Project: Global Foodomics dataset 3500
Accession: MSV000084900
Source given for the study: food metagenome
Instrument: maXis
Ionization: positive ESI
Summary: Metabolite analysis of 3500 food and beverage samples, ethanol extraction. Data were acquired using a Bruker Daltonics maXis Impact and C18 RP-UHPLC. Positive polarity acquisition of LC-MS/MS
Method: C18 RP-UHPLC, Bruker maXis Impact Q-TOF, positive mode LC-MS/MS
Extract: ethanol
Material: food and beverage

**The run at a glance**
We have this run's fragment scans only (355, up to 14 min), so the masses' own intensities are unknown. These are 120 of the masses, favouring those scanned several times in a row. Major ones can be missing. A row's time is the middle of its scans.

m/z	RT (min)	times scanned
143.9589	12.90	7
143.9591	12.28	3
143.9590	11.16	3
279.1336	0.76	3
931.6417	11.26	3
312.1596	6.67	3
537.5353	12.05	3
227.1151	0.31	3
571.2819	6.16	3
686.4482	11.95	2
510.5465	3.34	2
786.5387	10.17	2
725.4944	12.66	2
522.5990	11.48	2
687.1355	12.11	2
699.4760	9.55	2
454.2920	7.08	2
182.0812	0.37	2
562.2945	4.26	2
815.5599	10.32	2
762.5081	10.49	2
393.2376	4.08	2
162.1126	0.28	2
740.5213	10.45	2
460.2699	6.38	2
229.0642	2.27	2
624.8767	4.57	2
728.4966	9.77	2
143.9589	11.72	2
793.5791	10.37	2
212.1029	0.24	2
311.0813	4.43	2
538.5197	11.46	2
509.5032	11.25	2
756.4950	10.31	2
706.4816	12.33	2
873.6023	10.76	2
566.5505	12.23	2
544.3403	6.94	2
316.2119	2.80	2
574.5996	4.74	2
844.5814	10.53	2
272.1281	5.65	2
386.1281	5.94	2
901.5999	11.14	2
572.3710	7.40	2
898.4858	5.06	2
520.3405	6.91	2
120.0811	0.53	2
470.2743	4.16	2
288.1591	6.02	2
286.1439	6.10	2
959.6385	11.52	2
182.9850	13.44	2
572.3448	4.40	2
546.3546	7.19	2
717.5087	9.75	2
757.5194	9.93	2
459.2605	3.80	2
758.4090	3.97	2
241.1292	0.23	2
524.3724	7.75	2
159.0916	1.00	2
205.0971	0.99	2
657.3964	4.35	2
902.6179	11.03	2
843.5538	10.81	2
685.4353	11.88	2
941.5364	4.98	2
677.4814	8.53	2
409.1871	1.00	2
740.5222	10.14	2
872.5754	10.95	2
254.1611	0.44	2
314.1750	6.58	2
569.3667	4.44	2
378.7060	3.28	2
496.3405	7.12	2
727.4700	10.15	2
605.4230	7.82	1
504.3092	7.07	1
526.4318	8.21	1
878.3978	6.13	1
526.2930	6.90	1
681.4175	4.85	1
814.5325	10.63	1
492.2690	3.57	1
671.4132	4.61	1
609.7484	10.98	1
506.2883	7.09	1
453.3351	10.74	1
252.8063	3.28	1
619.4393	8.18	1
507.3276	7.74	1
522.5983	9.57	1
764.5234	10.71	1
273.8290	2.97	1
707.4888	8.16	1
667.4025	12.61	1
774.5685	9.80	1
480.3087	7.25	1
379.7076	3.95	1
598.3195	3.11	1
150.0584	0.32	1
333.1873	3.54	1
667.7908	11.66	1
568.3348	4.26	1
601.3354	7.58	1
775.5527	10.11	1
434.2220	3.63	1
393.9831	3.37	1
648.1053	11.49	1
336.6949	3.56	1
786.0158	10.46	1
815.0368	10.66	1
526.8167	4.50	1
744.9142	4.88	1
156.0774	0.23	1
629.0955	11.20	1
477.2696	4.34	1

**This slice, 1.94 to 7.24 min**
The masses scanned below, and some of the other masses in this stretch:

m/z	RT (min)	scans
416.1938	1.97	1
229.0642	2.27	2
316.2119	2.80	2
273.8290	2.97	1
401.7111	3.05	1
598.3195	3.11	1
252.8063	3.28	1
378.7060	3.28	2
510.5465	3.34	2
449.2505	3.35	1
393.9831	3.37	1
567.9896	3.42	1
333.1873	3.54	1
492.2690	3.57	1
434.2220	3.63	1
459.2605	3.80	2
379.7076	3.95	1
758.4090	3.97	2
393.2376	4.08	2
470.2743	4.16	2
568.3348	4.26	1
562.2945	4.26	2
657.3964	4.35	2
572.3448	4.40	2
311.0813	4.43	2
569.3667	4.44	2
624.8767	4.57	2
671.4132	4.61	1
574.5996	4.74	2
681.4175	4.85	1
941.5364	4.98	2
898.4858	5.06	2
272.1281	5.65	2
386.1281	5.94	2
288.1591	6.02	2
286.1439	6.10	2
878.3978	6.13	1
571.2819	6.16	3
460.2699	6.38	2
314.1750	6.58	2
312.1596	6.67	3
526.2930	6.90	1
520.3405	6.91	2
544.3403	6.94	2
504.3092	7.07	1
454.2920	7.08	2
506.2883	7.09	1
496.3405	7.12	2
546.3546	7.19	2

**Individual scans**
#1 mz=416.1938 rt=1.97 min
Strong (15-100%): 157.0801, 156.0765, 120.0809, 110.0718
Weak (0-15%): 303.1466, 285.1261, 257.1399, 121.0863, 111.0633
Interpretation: Fragments with one fitting formula: 156.0765 C6H10N3O2+, 120.0809 C8H10N+, 110.0718 C5H8N3+. Often a marker: 120.0809 (phenylalanine immonium), 110.0718 (histidine immonium); isomers are possible.

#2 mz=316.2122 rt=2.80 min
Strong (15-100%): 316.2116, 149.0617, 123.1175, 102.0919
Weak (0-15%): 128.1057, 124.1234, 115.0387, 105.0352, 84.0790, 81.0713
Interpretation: Assigned product ions: 123.1175 C9H15+, 115.0387 C5H7O3+, 102.0919 C5H12NO+. Likely formula C16H29NO5 ([M+H]+, ion C16H30NO5+). Confidence 0.89. Likely class: Fatty Acyls.
Candidates for C16H29NO5 [M+H]+, with the chance of each:
- COC(=O)CCC(=O)OCCN1C(C)(C)CC(O)CC1(C)C: 0.11
- CC1(C)CC(OC(=O)CCCC(=O)O)CC(C)(C)N1CCO (in silico): 0.03
- COC(=O)CCC(=O)OC1CC(C)(C)N(CCO)C(C)(C)C1 (in silico): 0.03
- other: 0.83

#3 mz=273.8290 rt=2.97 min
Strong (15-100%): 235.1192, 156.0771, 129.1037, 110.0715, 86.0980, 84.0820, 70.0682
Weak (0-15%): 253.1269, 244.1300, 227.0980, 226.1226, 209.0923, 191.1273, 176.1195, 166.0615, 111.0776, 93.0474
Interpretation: No annotation.

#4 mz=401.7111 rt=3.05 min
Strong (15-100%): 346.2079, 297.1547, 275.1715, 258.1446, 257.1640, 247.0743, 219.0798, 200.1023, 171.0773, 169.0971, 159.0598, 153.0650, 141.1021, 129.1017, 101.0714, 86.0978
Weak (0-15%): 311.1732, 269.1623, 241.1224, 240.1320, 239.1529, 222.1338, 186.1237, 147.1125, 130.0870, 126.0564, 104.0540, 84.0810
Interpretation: Fragments with one fitting formula: 147.1125 C6H15N2O2+, 130.0870 C6H12NO2+, 101.0714 C4H9N2O+, 84.0810 C5H10N+.

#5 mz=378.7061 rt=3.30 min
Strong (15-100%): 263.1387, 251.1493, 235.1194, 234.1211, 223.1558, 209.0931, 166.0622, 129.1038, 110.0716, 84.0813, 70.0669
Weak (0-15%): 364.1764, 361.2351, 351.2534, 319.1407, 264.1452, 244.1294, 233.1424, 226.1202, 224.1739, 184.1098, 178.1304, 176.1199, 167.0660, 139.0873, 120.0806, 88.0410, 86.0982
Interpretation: Fragments with one fitting formula: 139.0873 C7H11N2O+, 120.0806 C8H10N+, 110.0716 C5H8N3+, 84.0813 C5H10N+. Often a marker: 110.0716 (histidine immonium), 84.0813 (lysine or pipecolate immonium); isomers are possible.

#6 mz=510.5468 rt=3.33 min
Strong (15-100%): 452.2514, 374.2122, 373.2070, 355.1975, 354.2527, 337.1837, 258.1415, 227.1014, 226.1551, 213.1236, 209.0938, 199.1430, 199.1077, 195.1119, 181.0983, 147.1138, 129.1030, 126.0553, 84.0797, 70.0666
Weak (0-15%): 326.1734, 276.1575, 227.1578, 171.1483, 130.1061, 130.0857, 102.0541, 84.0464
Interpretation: Fragments with one fitting formula: 129.1030 C6H13N2O+, 126.0553 C6H8NO2+.

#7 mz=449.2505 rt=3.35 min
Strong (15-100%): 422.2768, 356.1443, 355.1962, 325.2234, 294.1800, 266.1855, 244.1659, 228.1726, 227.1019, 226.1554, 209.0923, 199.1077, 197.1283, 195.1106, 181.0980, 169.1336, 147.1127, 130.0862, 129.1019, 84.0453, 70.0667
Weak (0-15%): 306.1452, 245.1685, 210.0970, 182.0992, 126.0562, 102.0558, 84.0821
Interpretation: Fragments with one fitting formula: 147.1127 C6H15N2O2+, 102.0558 C4H8NO2+, 84.0453 C4H6NO+. Often a marker: 84.0453 (glutamate or glutamine fragment); isomers are possible.

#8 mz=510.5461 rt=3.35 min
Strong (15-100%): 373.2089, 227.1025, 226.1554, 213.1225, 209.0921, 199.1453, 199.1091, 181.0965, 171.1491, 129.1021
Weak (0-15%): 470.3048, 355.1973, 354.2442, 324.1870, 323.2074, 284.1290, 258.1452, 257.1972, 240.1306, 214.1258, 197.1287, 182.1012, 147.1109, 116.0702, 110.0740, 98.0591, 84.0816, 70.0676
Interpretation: Fragments with one fitting formula: 116.0702 C5H10NO2+, 84.0816 C5H10N+.

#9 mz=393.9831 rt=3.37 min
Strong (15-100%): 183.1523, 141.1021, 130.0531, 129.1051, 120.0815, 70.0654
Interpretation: Fragments with one fitting formula: 120.0815 C8H10N+, 70.0654 C4H8N+. Often a marker: 120.0815 (phenylalanine immonium), 70.0654 (proline immonium); isomers are possible.

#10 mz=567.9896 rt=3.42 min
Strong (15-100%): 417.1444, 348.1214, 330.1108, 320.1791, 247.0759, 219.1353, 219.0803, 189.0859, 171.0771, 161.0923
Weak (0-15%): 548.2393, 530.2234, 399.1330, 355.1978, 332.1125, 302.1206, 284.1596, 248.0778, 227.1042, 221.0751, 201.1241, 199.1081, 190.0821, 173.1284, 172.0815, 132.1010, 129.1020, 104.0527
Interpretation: Fragments with one fitting formula: 171.0771 C7H11N2O3+, 161.0923 C6H13N2O3+.

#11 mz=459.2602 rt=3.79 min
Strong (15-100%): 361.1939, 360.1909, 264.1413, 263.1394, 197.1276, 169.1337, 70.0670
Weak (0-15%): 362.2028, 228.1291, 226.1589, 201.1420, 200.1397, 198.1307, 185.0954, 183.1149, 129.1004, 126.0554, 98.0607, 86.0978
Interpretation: Likely formula C24H34N4O5 ([M+H]+, ion C24H35N4O5+).

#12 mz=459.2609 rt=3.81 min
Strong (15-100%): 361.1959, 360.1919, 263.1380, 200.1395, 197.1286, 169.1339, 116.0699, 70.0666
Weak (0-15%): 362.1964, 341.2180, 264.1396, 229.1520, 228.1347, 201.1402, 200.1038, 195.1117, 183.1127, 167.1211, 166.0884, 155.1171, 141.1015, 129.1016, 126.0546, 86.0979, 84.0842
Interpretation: Assigned ions: 360.1919 C19H26N3O4+, 200.1395 C9H18N3O2+, 197.1286 C10H17N2O2+, 183.1127 C9H15N2O2+, 169.1339 C9H17N2O+, 126.0546 C6H8NO2+. Likely formula C24H34N4O5 ([M+H]+, ion C24H35N4O5+). Confidence 0.92. Likely class: Polypeptides.
Candidates for C24H34N4O5 [M+H]+, with the chance of each:
- CC(C)C(N)C(=O)N1CCCC1C(=O)N1CCCC1C(=O)NC(Cc1ccccc1)C(=O)O (in silico): 0.19
- other: 0.81

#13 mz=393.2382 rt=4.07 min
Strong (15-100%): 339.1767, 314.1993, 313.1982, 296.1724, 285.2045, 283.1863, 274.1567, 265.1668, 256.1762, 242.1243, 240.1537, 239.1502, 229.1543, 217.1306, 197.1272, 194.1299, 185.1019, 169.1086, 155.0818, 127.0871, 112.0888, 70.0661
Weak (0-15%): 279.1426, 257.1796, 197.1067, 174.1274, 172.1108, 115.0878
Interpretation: Fragments with one fitting formula: 174.1274 C12H16N+, 169.1086 C7H13N4O+, 155.0818 C7H11N2O2+, 127.0871 C6H11N2O+.

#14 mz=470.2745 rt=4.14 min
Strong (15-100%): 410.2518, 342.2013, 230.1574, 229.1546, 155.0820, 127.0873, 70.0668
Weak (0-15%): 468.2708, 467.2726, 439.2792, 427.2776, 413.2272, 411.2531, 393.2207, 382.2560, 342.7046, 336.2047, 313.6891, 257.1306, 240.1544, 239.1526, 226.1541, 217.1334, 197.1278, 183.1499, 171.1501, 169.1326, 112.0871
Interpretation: Fragments with one fitting formula: 171.1501 C9H19N2O+, 155.0820 C7H11N2O2+, 127.0873 C6H11N2O+, 112.0871 C5H10N3+.

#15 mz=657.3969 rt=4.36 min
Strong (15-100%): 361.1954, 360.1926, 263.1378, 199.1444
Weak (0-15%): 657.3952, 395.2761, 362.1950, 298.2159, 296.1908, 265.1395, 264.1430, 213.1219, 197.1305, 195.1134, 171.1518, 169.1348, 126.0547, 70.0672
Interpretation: Peaks explained: 360.1926 C19H26N3O4+, 199.1444 C10H19N2O2+. Likely CC(C)C(N)C(=O)NC(C(=O)NC(C(=O)N1CCCC1C(=O)N1CCCC1C(=O)NC(Cc1ccccc1)C(=O)O)C(C)C)C(C)C or a close isomer (C34H52N6O7, [M+H]+). Confidence 0.72. Likely class: Polypeptides.

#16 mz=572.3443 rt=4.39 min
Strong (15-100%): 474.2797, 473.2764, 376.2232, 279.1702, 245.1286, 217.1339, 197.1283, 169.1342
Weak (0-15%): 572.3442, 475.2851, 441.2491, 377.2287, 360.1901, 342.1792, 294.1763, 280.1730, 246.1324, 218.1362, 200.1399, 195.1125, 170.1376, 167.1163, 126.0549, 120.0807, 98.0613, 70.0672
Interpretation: Fragments: 473.2764 C25H37N4O5+, 376.2232 C20H30N3O4+, 245.1286 C14H17N2O2+, 217.1339 C13H17N2O+, 197.1283 C10H17N2O2+, 169.1342 C9H17N2O+. Tentatively CC(C)CC(NC(=O)C(Cc1ccccc1)NC(=O)C1CCCN1C(=O)C1CCCN1C(=O)C(N)C(C)C)C(=O)O or a related isomer (C30H45N5O6, [M+H]+). Confidence 0.55. Likely class: Polypeptides.

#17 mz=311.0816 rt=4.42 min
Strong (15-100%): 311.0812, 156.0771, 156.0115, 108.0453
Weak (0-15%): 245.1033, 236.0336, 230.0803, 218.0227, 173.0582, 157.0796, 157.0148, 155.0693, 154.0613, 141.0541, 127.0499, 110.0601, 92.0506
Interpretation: Fragment formulas: 156.0771 C6H10N3O2+, 156.0115 C6H6NO2S+, 108.0453 C6H6NO+. [M+H]+ of C12H14N4O4S, probably Sulfadimethoxine, COc1cc(NS(=O)(=O)c2ccc(N)cc2)nc(OC)n1. Confidence 0.79. Likely class: Benzene and substituted derivatives.
Candidates for C12H14N4O4S [M+H]+, with the chance of each:
- Sulfadimethoxine, COc1cc(NS(=O)(=O)c2ccc(N)cc2)nc(OC)n1: 0.79
- sulphamoprine, COc1cc(OC)nc(NS(=O)(=O)c2ccc(N)cc2)n1: 0.09
- Sulfadoxine, COc1ncnc(NS(=O)(=O)c2ccc(N)cc2)c1OC: 0.05
- other: 0.07

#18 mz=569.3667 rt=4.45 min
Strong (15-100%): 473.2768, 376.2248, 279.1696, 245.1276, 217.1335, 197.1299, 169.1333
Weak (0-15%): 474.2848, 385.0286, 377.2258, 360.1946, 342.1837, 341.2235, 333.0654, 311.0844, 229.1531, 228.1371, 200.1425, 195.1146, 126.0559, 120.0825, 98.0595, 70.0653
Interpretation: Fragment formulas: 473.2768 C25H37N4O5+, 169.1333 C9H17N2O+. Likely formula C27H48N6O7 ([M+H]+, ion C27H49N6O7+). Confidence 0.82.

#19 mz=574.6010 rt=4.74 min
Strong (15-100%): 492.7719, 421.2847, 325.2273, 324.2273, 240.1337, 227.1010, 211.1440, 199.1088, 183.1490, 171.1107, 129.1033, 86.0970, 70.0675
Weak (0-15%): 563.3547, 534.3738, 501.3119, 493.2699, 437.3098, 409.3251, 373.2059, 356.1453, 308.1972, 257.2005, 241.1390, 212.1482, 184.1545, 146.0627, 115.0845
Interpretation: Fragments with one fitting formula: 86.0970 C5H12N+. Often a marker: 86.0970 (leucine or isoleucine immonium); isomers are possible.

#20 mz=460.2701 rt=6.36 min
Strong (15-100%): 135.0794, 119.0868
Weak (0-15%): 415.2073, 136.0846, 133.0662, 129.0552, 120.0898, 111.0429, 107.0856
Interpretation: Fragments with one fitting formula: 129.0552 C6H9O3+, 107.0856 C8H11+.

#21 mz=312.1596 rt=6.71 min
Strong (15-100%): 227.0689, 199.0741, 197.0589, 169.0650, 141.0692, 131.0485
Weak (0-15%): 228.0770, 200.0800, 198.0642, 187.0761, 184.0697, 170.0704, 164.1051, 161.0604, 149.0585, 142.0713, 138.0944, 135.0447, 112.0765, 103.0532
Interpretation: The ion is C19H22NO3+. A better scan would help confirm this.

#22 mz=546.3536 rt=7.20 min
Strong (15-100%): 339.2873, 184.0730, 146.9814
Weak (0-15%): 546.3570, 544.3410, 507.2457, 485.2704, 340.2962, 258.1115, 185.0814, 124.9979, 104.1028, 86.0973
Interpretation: Best ion formula, uncertain: C26H54NNaO7P+. Another ion of the same compound would help confirm this. Confidence 0.86.

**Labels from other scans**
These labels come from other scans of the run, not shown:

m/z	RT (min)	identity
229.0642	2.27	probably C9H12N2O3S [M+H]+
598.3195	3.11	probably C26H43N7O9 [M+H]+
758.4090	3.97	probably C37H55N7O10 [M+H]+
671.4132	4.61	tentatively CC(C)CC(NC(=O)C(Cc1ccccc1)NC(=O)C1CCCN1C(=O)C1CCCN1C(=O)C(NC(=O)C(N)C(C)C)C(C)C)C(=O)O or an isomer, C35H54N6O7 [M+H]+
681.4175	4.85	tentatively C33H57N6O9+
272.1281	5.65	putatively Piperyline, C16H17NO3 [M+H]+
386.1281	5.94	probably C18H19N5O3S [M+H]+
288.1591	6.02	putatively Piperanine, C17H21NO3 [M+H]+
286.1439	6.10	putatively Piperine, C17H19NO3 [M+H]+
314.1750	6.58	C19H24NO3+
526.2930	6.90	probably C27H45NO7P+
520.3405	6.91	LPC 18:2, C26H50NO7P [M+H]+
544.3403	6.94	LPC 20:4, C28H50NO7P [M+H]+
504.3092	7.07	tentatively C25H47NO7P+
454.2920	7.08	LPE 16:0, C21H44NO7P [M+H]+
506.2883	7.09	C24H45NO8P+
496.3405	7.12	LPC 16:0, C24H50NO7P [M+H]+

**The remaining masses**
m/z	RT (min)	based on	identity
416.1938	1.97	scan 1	unknown
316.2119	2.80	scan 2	probably C16H29NO5 [M+H]+
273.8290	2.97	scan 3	unknown
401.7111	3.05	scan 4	unknown
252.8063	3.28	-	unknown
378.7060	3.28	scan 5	unknown
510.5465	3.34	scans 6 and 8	unknown
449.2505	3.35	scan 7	unknown
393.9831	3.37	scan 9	unknown
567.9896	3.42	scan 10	unknown
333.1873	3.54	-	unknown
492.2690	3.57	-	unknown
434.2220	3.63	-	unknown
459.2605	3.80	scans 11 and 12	probably C24H34N4O5 [M+H]+
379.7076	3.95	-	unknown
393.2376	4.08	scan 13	unknown
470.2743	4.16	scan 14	unknown
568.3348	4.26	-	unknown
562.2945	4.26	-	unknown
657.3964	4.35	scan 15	likely CC(C)C(N)C(=O)NC(C(=O)NC(C(=O)N1CCCC1C(=O)N1CCCC1C(=O)NC(Cc1ccccc1)C(=O)O)C(C)C)C(C)C or an isomer, C34H52N6O7 [M+H]+
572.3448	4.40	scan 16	tentatively CC(C)CC(NC(=O)C(Cc1ccccc1)NC(=O)C1CCCN1C(=O)C1CCCN1C(=O)C(N)C(C)C)C(=O)O or an isomer, C30H45N5O6 [M+H]+
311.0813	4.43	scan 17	likely Sulfadimethoxine, C12H14N4O4S [M+H]+, often an added standard
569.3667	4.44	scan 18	probably C27H48N6O7 [M+H]+
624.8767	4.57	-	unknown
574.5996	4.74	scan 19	unknown
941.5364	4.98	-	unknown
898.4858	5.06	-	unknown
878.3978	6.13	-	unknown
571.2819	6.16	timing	probably [2M+H]+ of the molecule that gives 286.1439 (putatively Piperine)
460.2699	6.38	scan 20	unknown
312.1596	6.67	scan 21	probably C19H22NO3+
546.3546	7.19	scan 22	tentatively C26H54NNaO7P+

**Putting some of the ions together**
- At 6.10 min, 2 masses probably come from one molecule, putatively Piperine (C17H19NO3): 286.1439 [M+H]+ and 571.2819 [2M+H]+.